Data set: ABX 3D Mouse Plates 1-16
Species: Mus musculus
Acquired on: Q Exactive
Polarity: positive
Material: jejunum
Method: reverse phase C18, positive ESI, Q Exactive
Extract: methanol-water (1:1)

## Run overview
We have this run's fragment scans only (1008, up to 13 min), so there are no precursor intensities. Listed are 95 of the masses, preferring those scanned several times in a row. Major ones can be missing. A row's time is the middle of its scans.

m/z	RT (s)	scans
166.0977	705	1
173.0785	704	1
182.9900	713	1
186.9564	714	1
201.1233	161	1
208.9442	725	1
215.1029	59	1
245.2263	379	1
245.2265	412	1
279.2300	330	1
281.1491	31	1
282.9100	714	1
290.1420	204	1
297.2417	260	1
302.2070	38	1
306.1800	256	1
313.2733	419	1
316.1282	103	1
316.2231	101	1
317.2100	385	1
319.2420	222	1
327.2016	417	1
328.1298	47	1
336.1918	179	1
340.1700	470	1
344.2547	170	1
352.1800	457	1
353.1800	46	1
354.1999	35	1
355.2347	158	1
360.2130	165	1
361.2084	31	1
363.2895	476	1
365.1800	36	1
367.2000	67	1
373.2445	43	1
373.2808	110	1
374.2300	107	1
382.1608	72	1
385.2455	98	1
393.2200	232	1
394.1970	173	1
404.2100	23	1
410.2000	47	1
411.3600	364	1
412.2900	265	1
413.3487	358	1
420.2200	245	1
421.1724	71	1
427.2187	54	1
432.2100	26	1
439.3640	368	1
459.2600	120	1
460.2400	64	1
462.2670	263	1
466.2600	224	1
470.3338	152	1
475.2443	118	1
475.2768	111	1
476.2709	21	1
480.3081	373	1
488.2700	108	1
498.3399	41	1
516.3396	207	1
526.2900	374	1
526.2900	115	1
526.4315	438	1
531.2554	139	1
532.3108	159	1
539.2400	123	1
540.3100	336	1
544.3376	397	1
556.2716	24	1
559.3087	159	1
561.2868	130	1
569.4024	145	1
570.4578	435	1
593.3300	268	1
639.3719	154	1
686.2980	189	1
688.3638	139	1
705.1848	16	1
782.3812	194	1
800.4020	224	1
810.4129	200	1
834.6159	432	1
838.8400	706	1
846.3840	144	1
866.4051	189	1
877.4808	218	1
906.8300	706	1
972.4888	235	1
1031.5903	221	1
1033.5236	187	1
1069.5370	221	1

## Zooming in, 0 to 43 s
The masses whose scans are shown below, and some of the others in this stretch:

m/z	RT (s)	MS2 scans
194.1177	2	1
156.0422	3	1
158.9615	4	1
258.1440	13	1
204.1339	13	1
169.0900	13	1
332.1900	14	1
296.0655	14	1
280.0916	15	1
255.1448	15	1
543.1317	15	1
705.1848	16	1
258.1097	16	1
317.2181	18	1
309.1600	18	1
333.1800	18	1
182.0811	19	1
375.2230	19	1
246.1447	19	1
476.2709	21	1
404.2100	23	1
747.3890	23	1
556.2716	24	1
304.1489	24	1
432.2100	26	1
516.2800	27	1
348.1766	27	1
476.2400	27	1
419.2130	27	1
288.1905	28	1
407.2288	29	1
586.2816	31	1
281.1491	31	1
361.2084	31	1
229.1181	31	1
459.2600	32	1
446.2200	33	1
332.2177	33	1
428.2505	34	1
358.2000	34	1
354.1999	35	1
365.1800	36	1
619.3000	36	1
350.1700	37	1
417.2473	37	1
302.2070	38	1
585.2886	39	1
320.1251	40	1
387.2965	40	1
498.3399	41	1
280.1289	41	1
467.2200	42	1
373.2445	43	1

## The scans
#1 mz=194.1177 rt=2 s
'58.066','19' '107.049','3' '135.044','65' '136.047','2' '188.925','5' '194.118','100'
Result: [M]+ of C11H16NO2; best candidate, uncertain: (4-carboxyphenyl)methyl-trimethylazanium, C[N+](C)(C)Cc1ccc(C(=O)O)cc1.
Structure candidates for C11H16NO2 [M]+, most likely first: (4-carboxyphenyl)methyl-trimethylazanium, C[N+](C)(C)Cc1ccc(C(=O)O)cc1 (0.58); (3-carboxyphenyl)methyl-trimethylazanium, C[N+](C)(C)Cc1cccc(C(=O)O)c1 (0.06); none of these (0.36)
Assigned peaks: m/z 58.066 C3H8N+; m/z 107.049 C7H7O+ (loss of C4H9NO); m/z 135.044 C8H7O2+ (loss of C3H9N); m/z 194.118 precursor

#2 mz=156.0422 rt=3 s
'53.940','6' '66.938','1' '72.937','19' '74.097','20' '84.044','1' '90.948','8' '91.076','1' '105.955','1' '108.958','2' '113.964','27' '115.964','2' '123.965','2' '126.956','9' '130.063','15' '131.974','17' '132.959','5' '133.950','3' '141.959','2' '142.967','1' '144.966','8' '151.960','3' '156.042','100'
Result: Reads as inorganic or metal-containing ion. A better scan would help confirm this.

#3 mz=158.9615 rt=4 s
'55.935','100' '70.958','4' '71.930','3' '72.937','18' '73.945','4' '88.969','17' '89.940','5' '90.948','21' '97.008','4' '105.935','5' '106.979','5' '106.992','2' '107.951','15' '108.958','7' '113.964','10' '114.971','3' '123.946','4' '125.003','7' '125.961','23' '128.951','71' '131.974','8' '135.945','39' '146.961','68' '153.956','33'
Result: Reads as salt cluster ion.

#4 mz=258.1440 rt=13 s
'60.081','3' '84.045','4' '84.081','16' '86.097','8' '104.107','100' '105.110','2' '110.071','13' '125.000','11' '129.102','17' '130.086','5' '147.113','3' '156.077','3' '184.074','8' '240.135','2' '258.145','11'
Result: Best ion formula, uncertain: C11H20N3O4+.
Structure candidates for C11H19N3O4 [M+H]+, most likely first: PyroGlu-Lys, NCCCCC(NC(=O)C1CCC(=O)N1)C(=O)O (0.30); none of these (0.70)
Assigned peaks: m/z 84.045 C4H6NO+; m/z 84.081 C5H10N+; m/z 86.097 C5H12N+; m/z 104.107 C5H14NO+; m/z 110.071 C5H8N3+; m/z 130.086 C6H12NO2+; m/z 258.145 precursor

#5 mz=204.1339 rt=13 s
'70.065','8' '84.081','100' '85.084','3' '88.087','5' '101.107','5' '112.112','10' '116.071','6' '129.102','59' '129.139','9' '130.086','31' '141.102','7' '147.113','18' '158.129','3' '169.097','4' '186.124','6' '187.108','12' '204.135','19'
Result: [M+H]+ of C8H17N3O3; probably GK dipeptide, NCCCCC(NC(=O)CN)C(=O)O or a near isomer. Likely class: Carboxylic acids and derivatives.
Assigned peaks: m/z 70.065 C4H8N+; m/z 84.081 C5H10N+; m/z 88.087 C3H10N3+; m/z 101.107 C5H13N2+; m/z 112.112 C7H14N+ (loss of CH4N2O3); m/z 116.071 C5H10NO2+ (loss of C3H8N2O); m/z 129.139 C7H17N2+ (loss of CHNO3); m/z 130.086 C6H12NO2+ (loss of C2H6N2O); m/z 141.102 C7H13N2O+ (loss of CH5NO2); m/z 147.113 C6H15N2O2+ (loss of C2H3NO); m/z 169.097 C8H13N2O2+ (loss of H2O + NH3); m/z 186.124 C8H16N3O2+ (loss of H2O); m/z 187.108 C8H15N2O3+ (loss of NH3); m/z 204.135 precursor

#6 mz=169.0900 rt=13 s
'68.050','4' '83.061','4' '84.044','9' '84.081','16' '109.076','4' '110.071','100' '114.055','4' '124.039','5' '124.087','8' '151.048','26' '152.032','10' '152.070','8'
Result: No confident formula. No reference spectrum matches.

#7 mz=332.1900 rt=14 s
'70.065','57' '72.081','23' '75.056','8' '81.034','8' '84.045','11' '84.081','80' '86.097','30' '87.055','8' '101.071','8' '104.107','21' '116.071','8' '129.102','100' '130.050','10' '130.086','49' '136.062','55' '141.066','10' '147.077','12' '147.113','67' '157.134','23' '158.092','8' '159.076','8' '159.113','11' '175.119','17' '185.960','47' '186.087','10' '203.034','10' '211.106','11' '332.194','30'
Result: Ion C13H26N5O5+, likely [M+H]+ of C13H25N5O5; structure open.
Assigned peaks: m/z 70.065 C4H8N+; m/z 72.081 C4H10N+; m/z 75.056 C2H7N2O+; m/z 81.034 C5H5O+; m/z 84.045 C4H6NO+; m/z 84.081 C5H10N+; m/z 86.097 C5H12N+; m/z 87.055 C3H7N2O+; m/z 101.071 C4H9N2O+; m/z 104.107 C5H14NO+; m/z 116.071 C5H10NO2+; m/z 130.050 C5H8NO3+; m/z 130.086 C6H12NO2+; m/z 136.062 C5H6N5+; m/z 141.066 C6H9N2O2+; m/z 147.077 C5H11N2O3+; m/z 147.113 C6H15N2O2+; m/z 157.134 C8H17N2O+; m/z 158.092 C6H12N3O2+; m/z 159.076 C6H11N2O3+; m/z 159.113 C7H15N2O2+; m/z 175.119 C6H15N4O2+; m/z 186.087 C7H12N3O3+; m/z 211.106 C8H13N5O2+•; m/z 332.194 precursor

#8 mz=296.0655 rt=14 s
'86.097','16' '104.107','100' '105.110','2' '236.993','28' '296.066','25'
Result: Likely Glycero-3-phosphocholine, C[N+](C)(C)CCOP(=O)([O-])OCC(O)CO (C8H20NO6P, [M+K]+). Likely class: Glycerophospholipids.
Structure candidates for C8H20NO6P [M+K]+, most likely first: Glycero-3-phosphocholine, C[N+](C)(C)CCOP(=O)([O-])OCC(O)CO (0.87); none of these (0.13)
Assigned peaks: m/z 86.097 C5H12N+; m/z 104.107 C5H14NO+ choline; m/z 236.993 C5H11KO6P+ (*CCOP(=O)([O-])OCC(O)CO); m/z 296.066 precursor

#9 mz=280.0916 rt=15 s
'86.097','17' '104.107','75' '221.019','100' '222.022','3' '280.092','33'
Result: Appears at about the same time as scan 8, and together they fit one molecule, C8H20NO6P, as [M+K]+ there and [M+Na]+ here. Best structure, with high confidence: Glycero-3-phosphocholine, C[N+](C)(C)CCOP(=O)([O-])OCC(O)CO (C8H20NO6P, [M+Na]+). Likely class: Glycerophospholipids.
Structure candidates for C8H20NO6P [M+Na]+, most likely first: Glycero-3-phosphocholine, C[N+](C)(C)CCOP(=O)([O-])OCC(O)CO (0.98); none of these (0.02)
Assigned peaks: m/z 86.097 C5H12N+; m/z 104.107 C5H14NO+ choline; m/z 221.019 C5H11NaO6P+ (*CCOP(=O)([O-])OCC(O)CO); m/z 280.092 precursor

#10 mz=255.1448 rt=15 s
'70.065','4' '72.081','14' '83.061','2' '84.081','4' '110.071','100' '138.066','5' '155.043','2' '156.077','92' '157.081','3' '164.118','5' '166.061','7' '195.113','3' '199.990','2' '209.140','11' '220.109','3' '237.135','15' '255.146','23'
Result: [M+H]+ of C11H18N4O3; probably valylhistidine, CC(C)C(N)C(=O)NC(Cc1cnc[nH]1)C(=O)O or a near isomer. Likely class: Carboxylic acids and derivatives.
Assigned peaks: m/z 70.065 C4H8N+; m/z 72.081 C4H10N+; m/z 110.071 C5H8N3+; m/z 138.066 C6H8N3O+; m/z 156.077 C6H10N3O2+ (loss of C5H9NO); m/z 164.118 C9H14N3+ (loss of C2H5NO3); m/z 166.061 C7H8N3O2+ (loss of C4H11NO); m/z 209.140 C10H17N4O+ (loss of CH2O2); m/z 237.135 C11H17N4O2+ (loss of H2O); m/z 255.146 precursor

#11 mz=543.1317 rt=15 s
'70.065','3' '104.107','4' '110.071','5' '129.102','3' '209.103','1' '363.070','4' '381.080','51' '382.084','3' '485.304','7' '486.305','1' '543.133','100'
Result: Ion C21H28NaO15+, likely [M+Na]+ of C21H28O15; structure open. A better scan would help confirm this.
Assigned peaks: m/z 363.070 C15H16NaO9+; m/z 381.080 C15H18NaO10+; m/z 543.133 precursor

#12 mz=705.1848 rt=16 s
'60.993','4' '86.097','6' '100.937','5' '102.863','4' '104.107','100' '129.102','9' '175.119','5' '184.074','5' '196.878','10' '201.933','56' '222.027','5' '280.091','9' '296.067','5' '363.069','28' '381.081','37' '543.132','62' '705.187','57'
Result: Composition C27H38NaO20+; not identified further. A better scan would help confirm this.

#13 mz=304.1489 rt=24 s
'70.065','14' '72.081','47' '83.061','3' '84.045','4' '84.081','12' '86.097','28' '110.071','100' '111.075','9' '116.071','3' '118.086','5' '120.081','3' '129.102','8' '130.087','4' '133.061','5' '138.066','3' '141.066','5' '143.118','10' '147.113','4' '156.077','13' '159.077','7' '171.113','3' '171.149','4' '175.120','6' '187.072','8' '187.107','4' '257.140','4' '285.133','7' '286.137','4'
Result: Ion C12H22N3O6+, likely [M+H]+ of C12H21N3O6; structure open.
Assigned peaks: m/z 70.065 C4H8N+; m/z 72.081 C4H10N+; m/z 84.045 C4H6NO+; m/z 84.081 C5H10N+; m/z 86.097 C5H12N+; m/z 110.071 C5H8N3+; m/z 118.086 C5H12NO2+; m/z 130.087 C6H12NO2+; m/z 133.061 C4H9N2O3+; m/z 141.066 C6H9N2O2+; m/z 143.118 C7H15N2O+; m/z 147.113 C6H15N2O2+; m/z 156.077 C6H10N3O2+; m/z 159.077 C6H11N2O3+; m/z 171.149 C9H19N2O+; m/z 187.072 C7H11N2O4+

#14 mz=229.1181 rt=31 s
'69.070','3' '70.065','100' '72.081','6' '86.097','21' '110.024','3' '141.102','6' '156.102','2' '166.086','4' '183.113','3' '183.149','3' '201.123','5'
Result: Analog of H-Pro-Val-OH (CC(C)C(NC(=O)C1CCCN1)C(=O)O); mass difference +13.9793, +O -H2. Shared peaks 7, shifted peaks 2. So [M+H]+ of C10H16N2O4. Treat the relationship as a lead only.
Assigned peaks: m/z 69.070 C5H9+; m/z 70.065 C4H8N+; m/z 72.081 C4H10N+; m/z 86.097 C5H12N+; m/z 183.113 C9H15N2O2+ (loss of CH2O2); m/z 201.123 C9H17N2O3+ (loss of CO)

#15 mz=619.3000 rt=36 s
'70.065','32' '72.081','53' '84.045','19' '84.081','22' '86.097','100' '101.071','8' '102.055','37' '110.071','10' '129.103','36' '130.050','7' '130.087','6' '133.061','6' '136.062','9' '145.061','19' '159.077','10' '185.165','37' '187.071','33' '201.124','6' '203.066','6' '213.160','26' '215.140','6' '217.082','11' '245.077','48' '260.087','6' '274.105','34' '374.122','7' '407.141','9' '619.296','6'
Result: Fragments with one fitting formula: 159.077 C6H11N2O3+, 145.061 C5H9N2O3+, 136.062 C5H6N5+, 130.050 C5H8NO3+, 110.071 C5H8N3+, 102.055 C4H8NO2+, 101.071 C4H9N2O+, 86.097 C5H12N+, 84.081 C5H10N+, 84.045 C4H6NO+, 72.081 C4H10N+, 70.065 C4H8N+. No confident formula. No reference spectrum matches.

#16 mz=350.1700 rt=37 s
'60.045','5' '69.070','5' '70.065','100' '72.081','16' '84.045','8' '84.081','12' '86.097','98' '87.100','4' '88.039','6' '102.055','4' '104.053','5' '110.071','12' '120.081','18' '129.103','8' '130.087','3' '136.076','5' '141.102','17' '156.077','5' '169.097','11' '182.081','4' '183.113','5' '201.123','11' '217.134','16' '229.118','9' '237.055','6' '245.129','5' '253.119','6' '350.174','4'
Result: Ion C17H24N3O5+, likely [M+H]+ of C17H23N3O5; structure open.
Structure candidates for C17H23N3O5 [M+H]+, most likely first: Ala-Pro-Tyr, CC(N)C(=O)N1CCCC1C(=O)NC(Cc1ccc(O)cc1)C(=O)O (0.10); none of these (0.90)
Assigned peaks: m/z 60.045 C2H6NO+; m/z 69.070 C5H9+; m/z 70.065 C4H8N+; m/z 72.081 C4H10N+; m/z 84.045 C4H6NO+; m/z 84.081 C5H10N+; m/z 86.097 C5H12N+; m/z 88.039 C3H6NO2+; m/z 110.071 C5H8N3+; m/z 120.081 C8H10N+; m/z 136.076 C8H10NO+; m/z 141.102 C7H13N2O+; m/z 156.077 C6H10N3O2+; m/z 169.097 C8H13N2O2+; m/z 183.113 C9H15N2O2+; m/z 201.123 C9H17N2O3+; m/z 217.134 C13H17N2O+; m/z 229.118 C10H17N2O4+; m/z 245.129 C14H17N2O2+; m/z 253.119 C12H17N2O4+ (loss of C5H7NO); m/z 350.174 precursor

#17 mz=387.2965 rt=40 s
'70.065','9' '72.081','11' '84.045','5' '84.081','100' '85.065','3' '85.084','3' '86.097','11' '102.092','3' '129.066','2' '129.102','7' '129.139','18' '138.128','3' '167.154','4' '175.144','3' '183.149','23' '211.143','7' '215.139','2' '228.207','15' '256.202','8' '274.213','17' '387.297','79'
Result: Ion C19H39N4O4+, likely [M+H]+ of C19H38N4O4; structure open. Likely class: Carboxylic acids and derivatives.
Assigned peaks: m/z 70.065 C4H8N+; m/z 72.081 C4H10N+; m/z 84.045 C4H6NO+; m/z 84.081 C5H10N+; m/z 86.097 C5H12N+; m/z 129.139 C7H17N2+; m/z 167.154 C10H19N2+; m/z 183.149 C10H19N2O+; m/z 211.143 C11H19N2O2+; m/z 228.207 C12H26N3O+; m/z 256.202 C13H26N3O2+; m/z 274.213 C13H28N3O3+; m/z 387.297 precursor

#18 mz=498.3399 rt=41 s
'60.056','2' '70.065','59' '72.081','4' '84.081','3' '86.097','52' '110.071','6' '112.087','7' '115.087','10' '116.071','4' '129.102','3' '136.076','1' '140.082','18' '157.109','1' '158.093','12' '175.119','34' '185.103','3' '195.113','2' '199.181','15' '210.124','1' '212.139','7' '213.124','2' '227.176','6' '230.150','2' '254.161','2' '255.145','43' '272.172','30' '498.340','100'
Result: Composition C23H44N7O5+; not identified further. Likely class: Polypeptides.
Assigned peaks: m/z 70.065 C4H8N+; m/z 72.081 C4H10N+; m/z 84.081 C5H10N+; m/z 86.097 C5H12N+; m/z 110.071 C5H8N3+; m/z 112.087 C5H10N3+; m/z 115.087 C5H11N2O+; m/z 116.071 C5H10NO2+; m/z 140.082 C6H10N3O+; m/z 158.093 C6H12N3O2+; m/z 175.119 C6H15N4O2+; m/z 185.103 C7H13N4O2+; m/z 199.181 C11H23N2O+; m/z 212.139 C10H18N3O2+; m/z 213.124 C10H17N2O3+; m/z 227.176 C12H23N2O2+; m/z 254.161 C11H20N5O2+; m/z 255.145 C11H19N4O3+; m/z 272.172 C11H22N5O3+; m/z 498.340 precursor

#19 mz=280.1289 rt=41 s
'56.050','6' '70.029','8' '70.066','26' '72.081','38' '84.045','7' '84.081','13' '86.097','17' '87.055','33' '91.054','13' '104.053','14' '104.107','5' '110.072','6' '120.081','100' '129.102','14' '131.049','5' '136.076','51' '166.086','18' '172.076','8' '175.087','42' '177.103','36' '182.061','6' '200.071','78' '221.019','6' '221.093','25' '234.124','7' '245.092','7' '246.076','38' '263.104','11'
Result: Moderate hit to asparaginyl-phenylalanine, NC(=O)CC(N)C(=O)NC(Cc1ccccc1)C(=O)O; C13H17N3O4 as [M+H]+. The formula is firmer than the structure. Class: Carboxylic acids and derivatives.
Assigned peaks: m/z 70.029 C3H4NO+; m/z 70.066 C4H8N+; m/z 72.081 C4H10N+; m/z 84.081 C5H10N+; m/z 86.097 C5H12N+; m/z 87.055 C3H7N2O+; m/z 91.054 C7H7+; m/z 120.081 C8H10N+; m/z 131.049 C9H7O+; m/z 166.086 C9H12NO2+; m/z 172.076 C11H10NO+; m/z 175.087 C10H11N2O+; m/z 177.103 C10H13N2O+; m/z 182.061 C12H8NO+; m/z 200.071 C12H10NO2+; m/z 221.093 C11H13N2O3+ (loss of C2H5NO); m/z 234.124 C12H16N3O2+ (loss of CH2O2); m/z 245.092 C13H13N2O3+ (loss of H2O + NH3)

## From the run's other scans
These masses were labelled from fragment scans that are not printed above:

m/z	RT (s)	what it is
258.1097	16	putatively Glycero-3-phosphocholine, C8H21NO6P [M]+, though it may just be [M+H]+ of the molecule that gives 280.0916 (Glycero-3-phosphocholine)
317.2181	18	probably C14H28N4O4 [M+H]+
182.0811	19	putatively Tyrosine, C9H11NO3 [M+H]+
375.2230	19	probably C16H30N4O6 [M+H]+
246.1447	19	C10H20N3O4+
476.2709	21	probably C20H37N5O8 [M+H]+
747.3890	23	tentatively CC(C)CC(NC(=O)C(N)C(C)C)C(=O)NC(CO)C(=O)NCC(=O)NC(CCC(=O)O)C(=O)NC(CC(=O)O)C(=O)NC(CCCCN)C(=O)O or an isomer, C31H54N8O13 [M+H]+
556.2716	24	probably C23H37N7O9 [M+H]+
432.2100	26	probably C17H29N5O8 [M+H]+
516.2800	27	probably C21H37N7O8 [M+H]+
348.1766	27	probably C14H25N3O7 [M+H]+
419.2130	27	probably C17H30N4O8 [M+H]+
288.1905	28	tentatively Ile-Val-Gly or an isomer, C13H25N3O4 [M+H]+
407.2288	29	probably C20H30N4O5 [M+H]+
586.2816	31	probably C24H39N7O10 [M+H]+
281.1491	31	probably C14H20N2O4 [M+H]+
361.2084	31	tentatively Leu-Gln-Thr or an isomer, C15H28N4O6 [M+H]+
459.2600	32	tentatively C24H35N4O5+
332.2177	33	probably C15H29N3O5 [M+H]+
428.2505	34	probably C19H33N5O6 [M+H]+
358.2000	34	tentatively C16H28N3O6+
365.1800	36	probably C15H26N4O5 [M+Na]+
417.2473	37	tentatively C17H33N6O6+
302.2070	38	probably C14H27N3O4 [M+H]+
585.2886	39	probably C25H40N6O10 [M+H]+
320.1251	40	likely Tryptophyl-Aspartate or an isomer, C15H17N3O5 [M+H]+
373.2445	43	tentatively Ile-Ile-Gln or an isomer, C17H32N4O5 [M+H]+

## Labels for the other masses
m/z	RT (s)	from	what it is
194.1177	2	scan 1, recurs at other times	tentatively (4-carboxyphenyl)methyl-trimethylazanium, C11H16NO2 [M]+, usually a lab contaminant (perhaps background, or a peak's tail)
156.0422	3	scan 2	probably an inorganic or metal-containing ion
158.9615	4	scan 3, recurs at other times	probably a salt cluster ion (perhaps background, or a peak's tail)
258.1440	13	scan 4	tentatively C11H20N3O4+
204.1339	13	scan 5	likely GK dipeptide or an isomer, C8H17N3O3 [M+H]+
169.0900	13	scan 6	unknown
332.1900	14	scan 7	probably C13H25N5O5 [M+H]+
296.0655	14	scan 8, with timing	probably [M+K]+ of the molecule that gives 280.0916 (Glycero-3-phosphocholine)
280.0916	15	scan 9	Glycero-3-phosphocholine, C8H20NO6P [M+Na]+
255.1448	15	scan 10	likely valylhistidine or an isomer, C11H18N4O3 [M+H]+
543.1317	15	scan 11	probably C21H28O15 [M+Na]+
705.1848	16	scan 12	probably C27H38NaO20+
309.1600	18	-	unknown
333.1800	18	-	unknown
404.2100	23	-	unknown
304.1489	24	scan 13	probably C12H21N3O6 [M+H]+
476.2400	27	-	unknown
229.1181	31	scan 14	probably C10H16N2O4 [M+H]+
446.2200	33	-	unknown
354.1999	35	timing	probably [M+Na]+ of the molecule that gives 332.2177 (C15H29N3O5)
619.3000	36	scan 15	unknown
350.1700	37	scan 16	probably C17H23N3O5 [M+H]+
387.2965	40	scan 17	probably C19H38N4O4 [M+H]+
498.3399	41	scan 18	C23H44N7O5+
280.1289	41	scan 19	tentatively asparaginyl-phenylalanine or an isomer, C13H17N3O4 [M+H]+
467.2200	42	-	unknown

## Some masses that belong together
- At 15 s, 2 masses probably come from one molecule, Glycero-3-phosphocholine (C8H20NO6P): 280.0916 [M+Na]+ and 296.0655 [M+K]+.
- At 33 s, 2 masses probably come from one molecule, C15H29N3O5: 332.2177 [M+H]+ and 354.1999 [M+Na]+.